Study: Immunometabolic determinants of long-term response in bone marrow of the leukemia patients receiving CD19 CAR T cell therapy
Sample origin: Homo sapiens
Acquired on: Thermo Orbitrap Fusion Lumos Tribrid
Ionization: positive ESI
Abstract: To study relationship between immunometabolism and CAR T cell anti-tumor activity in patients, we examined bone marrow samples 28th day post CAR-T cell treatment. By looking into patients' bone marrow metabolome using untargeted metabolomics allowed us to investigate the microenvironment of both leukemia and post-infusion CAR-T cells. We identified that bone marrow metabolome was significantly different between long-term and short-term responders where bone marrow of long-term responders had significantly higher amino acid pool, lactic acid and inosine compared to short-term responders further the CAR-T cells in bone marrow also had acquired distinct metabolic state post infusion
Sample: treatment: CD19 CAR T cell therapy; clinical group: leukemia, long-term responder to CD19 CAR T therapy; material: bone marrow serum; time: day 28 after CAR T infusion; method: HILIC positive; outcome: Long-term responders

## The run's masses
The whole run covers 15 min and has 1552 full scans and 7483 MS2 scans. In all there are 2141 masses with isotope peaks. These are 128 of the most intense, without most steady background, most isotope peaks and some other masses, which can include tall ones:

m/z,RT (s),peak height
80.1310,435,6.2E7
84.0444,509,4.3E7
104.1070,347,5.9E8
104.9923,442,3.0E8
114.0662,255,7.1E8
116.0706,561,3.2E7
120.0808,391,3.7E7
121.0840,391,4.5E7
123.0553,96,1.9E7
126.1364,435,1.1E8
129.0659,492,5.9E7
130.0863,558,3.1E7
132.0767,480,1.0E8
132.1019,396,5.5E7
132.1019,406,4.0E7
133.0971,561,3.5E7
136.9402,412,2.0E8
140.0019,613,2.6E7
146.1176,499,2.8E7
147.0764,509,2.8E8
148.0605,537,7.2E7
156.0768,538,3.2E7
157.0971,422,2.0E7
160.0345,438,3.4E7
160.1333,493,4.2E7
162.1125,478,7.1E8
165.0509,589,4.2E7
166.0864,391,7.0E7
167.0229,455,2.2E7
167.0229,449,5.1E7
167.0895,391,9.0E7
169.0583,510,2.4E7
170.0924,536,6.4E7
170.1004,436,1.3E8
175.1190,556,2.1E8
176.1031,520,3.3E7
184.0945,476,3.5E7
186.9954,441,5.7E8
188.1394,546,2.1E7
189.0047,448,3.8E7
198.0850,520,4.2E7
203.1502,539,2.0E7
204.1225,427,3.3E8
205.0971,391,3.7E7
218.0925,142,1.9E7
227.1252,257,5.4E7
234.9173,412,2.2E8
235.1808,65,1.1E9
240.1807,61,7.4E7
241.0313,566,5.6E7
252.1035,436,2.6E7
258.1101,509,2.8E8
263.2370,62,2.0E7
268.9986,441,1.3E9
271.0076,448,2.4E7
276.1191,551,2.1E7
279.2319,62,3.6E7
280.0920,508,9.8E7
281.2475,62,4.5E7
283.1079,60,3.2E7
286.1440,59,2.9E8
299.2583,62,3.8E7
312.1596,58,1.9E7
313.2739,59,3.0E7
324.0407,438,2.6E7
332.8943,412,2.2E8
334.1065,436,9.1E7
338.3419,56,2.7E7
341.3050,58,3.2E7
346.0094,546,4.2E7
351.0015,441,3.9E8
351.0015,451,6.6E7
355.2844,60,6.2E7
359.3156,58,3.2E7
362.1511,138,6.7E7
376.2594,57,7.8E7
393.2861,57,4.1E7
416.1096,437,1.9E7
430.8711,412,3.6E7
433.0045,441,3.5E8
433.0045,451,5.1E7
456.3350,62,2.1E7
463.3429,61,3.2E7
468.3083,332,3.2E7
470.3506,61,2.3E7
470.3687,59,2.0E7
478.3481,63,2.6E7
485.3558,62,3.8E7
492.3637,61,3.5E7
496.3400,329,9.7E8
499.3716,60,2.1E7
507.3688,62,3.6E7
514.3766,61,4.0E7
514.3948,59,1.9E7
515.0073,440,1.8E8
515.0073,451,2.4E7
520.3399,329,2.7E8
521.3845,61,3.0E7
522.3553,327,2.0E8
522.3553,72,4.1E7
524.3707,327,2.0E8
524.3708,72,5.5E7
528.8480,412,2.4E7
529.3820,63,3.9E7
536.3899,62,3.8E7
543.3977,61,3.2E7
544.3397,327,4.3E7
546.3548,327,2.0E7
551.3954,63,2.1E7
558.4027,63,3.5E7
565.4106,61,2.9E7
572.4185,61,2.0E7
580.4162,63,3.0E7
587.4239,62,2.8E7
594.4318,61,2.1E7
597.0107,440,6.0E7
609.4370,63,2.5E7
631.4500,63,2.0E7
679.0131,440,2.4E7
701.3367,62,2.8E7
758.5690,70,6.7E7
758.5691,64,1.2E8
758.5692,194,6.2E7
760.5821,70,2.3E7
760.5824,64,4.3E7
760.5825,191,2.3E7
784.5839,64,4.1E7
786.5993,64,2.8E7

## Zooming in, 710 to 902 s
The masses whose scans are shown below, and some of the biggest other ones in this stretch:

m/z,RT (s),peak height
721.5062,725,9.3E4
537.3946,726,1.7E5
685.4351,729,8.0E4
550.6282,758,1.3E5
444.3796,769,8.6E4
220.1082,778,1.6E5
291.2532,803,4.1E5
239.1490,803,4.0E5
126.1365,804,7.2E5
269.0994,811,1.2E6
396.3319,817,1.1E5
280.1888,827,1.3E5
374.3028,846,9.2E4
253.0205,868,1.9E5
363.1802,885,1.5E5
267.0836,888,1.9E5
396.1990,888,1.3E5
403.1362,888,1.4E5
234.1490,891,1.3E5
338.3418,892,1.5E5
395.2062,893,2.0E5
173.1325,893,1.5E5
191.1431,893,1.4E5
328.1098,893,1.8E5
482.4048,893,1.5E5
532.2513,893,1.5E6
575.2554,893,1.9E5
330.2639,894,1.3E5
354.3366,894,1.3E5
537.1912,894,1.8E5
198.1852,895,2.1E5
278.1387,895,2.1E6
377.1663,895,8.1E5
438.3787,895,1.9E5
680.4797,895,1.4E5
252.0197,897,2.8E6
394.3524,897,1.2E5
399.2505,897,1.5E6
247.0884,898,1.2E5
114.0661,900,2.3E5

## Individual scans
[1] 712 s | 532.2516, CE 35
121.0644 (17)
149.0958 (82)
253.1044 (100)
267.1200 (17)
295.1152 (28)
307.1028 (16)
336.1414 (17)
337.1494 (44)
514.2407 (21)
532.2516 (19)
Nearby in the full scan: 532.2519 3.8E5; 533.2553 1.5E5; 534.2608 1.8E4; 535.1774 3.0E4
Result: By mass alone: 149.0958 C10H13O+, 121.0644 C8H9O+.

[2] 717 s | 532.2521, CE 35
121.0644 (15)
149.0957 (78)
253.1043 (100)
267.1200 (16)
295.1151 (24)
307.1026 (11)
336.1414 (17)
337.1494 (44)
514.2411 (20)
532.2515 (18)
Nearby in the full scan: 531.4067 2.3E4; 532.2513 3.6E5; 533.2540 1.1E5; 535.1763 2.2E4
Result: By mass alone: 149.0957 C10H13O+, 121.0644 C8H9O+.

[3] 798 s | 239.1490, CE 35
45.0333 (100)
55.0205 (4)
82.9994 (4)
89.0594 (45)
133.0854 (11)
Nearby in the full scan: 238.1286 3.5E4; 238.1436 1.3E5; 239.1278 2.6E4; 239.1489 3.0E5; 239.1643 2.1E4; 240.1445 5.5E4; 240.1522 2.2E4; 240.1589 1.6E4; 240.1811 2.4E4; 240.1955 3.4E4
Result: Likely pentaethylene glycol, OCCOCCOCCOCCOCCO or a close isomer (C10H22O6, [M+H]+). Confidence 0.80. Class: Organooxygen compounds.
Candidates for C10H22O6 [M+H]+, with the chance of each: 0.49 pentaethylene glycol, OCCOCCOCCOCCOCCO; 0.51 none of these
Peaks: 133.0854 C6H13O3+; 89.0594 C4H9O2+; 45.0333 C2H5O+

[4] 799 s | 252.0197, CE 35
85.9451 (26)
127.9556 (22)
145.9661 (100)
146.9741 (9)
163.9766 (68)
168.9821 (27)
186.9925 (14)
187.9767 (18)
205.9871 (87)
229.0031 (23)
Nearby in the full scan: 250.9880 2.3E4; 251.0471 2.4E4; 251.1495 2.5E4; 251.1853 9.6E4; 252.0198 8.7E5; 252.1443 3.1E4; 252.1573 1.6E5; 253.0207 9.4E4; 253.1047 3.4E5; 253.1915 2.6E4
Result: Likely inorganic or metal-containing ion. Confidence 0.80.

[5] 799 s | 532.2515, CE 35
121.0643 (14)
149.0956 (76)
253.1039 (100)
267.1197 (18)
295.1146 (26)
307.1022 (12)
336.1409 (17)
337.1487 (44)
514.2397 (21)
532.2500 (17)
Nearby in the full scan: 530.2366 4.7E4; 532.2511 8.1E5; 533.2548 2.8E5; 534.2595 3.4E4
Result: Ranked ion formulas (unconfirmed): C26H39NNaO9+, score 0.84. If right, neutral C26H39NO9, [M+Na]+. Under C26H39NNaO9+: fragment formulas: 514.2397 C26H37NNaO8+, 337.1487 C14H25O9+, 336.1409 C15H23NNaO6+, 307.1022 C12H19O9+, 295.1146 C13H20NaO6+, 267.1197 C12H20NaO5+, 253.1039 C11H18NaO5+, 149.0956 C10H13O+, 121.0643 C8H9O+. Precursor loses H2O to 514.2397.

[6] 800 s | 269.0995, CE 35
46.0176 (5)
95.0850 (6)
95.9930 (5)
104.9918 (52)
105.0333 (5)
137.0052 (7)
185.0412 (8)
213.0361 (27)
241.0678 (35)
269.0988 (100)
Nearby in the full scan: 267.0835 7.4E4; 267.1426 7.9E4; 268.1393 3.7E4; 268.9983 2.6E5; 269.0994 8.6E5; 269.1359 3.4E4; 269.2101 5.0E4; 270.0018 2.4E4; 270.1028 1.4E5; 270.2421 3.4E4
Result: Ion formula C17H17OS+; adduct and structure open. Confidence 0.96. Class: Benzothiophenes.
Peaks: 269.0988 C17H17OS+ (precursor); 241.0678 C15H13OS+; 213.0361 C13H9OS+; 185.0412 C12H9S+; 137.0052 C7H5OS+; 105.0333 C7H5O+; 95.0850 C7H11+

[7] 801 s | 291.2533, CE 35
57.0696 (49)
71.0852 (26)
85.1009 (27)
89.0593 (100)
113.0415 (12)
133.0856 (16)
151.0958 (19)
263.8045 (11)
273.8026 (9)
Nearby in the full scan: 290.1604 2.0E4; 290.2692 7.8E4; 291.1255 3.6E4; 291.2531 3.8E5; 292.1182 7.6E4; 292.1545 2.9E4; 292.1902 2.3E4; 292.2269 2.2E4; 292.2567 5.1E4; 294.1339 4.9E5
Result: Likely 2-[2-(2-decoxyethoxy)ethoxy]ethanol, CCCCCCCCCCOCCOCCOCCO or a close isomer (C16H34O4, [M+H]+). Confidence 0.72. Class: Organooxygen compounds.
Peaks: 151.0958 C6H15O4+; 85.1009 C6H13+; 71.0852 C5H11+; 57.0696 C4H9+

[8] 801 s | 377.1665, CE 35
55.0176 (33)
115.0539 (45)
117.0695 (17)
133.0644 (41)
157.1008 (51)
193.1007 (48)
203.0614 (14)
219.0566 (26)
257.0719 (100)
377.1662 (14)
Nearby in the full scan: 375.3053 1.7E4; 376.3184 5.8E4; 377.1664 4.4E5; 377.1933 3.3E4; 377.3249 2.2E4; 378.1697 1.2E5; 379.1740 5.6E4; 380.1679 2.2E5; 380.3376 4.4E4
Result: Ion formula probably C24H26O2P+.

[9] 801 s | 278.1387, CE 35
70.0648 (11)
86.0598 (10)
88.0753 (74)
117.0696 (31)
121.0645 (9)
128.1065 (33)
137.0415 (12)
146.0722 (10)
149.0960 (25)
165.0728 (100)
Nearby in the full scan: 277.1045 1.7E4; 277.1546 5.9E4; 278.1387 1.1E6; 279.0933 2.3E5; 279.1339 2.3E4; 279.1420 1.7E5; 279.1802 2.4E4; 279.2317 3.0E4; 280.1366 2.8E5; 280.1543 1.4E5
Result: Likely formula C15H19NO4 ([M+H]+, ion C15H20NO4+). Confidence 0.91. Class: Carboxylic acids and derivatives. This scan alone may not settle the call.
Peaks: 149.0960 C10H13O+; 128.1065 C7H14NO+; 121.0645 C8H9O+; 117.0696 C9H9+; 88.0753 C4H10NO+; 86.0598 C4H8NO+; 70.0648 C4H8N+

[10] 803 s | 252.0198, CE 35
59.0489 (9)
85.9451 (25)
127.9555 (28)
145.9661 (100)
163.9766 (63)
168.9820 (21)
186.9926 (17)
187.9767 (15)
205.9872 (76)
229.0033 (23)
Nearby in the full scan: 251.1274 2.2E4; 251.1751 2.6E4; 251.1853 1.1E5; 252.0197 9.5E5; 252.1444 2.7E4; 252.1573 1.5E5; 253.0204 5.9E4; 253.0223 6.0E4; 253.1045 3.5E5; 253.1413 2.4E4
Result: Likely inorganic or metal-containing ion. Confidence 0.80.

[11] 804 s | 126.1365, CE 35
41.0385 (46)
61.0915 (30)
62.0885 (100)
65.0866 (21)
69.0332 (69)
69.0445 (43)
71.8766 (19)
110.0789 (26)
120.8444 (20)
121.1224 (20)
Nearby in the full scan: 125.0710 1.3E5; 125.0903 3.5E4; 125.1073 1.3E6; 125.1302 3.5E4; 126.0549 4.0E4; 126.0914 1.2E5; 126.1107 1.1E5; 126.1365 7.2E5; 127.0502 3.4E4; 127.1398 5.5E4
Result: No annotation.

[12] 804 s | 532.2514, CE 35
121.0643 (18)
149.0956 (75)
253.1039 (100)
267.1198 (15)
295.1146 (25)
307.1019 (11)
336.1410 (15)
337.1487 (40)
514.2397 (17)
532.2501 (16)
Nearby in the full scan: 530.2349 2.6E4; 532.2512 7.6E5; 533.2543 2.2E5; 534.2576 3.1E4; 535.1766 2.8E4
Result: Ranked ion formulas (unconfirmed): C26H39NNaO9+, score 0.77. If right, neutral C26H39NO9, [M+Na]+. Under C26H39NNaO9+: fragment formulas: 514.2397 C26H37NNaO8+, 337.1487 C14H25O9+, 336.1410 C15H23NNaO6+, 307.1019 C12H19O9+, 295.1146 C13H20NaO6+, 267.1198 C12H20NaO5+, 253.1039 C11H18NaO5+, 149.0956 C10H13O+, 121.0643 C8H9O+. Precursor loses H2O to 514.2397.

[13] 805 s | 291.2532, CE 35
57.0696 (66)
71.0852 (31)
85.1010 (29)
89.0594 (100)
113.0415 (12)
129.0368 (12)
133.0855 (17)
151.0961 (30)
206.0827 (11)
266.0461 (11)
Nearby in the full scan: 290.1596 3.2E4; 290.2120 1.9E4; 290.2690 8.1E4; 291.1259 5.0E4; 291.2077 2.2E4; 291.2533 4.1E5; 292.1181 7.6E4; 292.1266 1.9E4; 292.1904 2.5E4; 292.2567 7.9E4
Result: Likely 2-[2-(2-decoxyethoxy)ethoxy]ethanol, CCCCCCCCCCOCCOCCOCCO or a close isomer (C16H34O4, [M+H]+). Confidence 0.72. Class: Organooxygen compounds.
Peaks: 151.0961 C6H15O4+; 85.1010 C6H13+; 71.0852 C5H11+; 57.0696 C4H9+

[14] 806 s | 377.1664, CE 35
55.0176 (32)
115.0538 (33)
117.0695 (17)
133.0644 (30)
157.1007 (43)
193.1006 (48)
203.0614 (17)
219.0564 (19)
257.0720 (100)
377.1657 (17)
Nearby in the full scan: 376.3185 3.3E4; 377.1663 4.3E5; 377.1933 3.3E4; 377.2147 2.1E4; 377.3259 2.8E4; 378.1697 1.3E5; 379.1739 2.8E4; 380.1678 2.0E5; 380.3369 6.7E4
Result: Ion formula probably C24H26O2P+.

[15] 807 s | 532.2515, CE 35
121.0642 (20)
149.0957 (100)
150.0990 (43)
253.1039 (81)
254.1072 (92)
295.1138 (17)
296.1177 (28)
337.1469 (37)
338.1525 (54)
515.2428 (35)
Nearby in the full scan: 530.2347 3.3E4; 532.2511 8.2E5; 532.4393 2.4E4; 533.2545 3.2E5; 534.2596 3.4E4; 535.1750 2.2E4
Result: By mass alone: 149.0957 C10H13O+, 121.0642 C8H9O+.

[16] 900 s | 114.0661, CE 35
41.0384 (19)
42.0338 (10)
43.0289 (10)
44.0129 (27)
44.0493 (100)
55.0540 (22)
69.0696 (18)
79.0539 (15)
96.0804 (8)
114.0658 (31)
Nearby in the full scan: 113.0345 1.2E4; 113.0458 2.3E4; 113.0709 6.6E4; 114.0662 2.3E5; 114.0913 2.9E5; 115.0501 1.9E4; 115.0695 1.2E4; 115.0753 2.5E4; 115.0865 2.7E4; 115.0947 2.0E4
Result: Likely formula C4H7N3O ([M+H]+, ion C4H8N3O+). This scan alone may not settle the call. Confidence 0.92. The spectrum may be mixed.
Candidates for C4H7N3O [M+H]+, with the chance of each: 0.44 Creatinine, CN1CC(=O)NC1=N; 0.56 none of these
Peaks: 114.0658 C4H8N3O+ (precursor); 44.0493 C2H6N+; 44.0129 CH2NO+; 42.0338 C2H4N+; 41.0384 C3H5+

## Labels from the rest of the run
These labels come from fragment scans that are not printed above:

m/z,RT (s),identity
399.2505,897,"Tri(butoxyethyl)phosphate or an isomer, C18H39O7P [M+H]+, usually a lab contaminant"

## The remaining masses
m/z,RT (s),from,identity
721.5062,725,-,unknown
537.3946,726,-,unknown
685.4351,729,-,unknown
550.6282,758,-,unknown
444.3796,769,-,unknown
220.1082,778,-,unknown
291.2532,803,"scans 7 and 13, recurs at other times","likely 2-[2-(2-decoxyethoxy)ethoxy]ethanol or an isomer, C16H34O4 [M+H]+, usually a lab contaminant (perhaps background, or a peak's tail)"
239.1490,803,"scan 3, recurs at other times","likely pentaethylene glycol or an isomer, C10H22O6 [M+H]+, usually a lab contaminant (perhaps background, or a peak's tail)"
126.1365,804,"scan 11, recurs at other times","unknown (perhaps background, or a peak's tail)"
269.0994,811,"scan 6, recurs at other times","C17H17OS+ (perhaps background, or a peak's tail)"
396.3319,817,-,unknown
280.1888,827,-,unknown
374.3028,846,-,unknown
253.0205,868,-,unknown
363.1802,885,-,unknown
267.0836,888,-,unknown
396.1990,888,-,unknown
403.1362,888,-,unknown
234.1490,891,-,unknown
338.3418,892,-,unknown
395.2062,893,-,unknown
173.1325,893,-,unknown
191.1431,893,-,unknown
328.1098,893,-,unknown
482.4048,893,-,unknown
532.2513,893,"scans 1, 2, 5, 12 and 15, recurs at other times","unknown (perhaps background, or a peak's tail)"
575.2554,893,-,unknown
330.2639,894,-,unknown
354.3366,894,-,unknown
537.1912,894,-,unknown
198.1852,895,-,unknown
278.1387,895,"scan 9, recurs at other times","probably C15H19NO4 [M+H]+ (perhaps background, or a peak's tail)"
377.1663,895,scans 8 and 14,tentatively C24H26O2P+
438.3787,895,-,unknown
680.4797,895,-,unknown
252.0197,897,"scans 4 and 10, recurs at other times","probably an inorganic or metal-containing ion (perhaps background, or a peak's tail)"
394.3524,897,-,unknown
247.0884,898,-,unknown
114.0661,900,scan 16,probably C4H7N3O [M+H]+ (the spectrum may be mixed)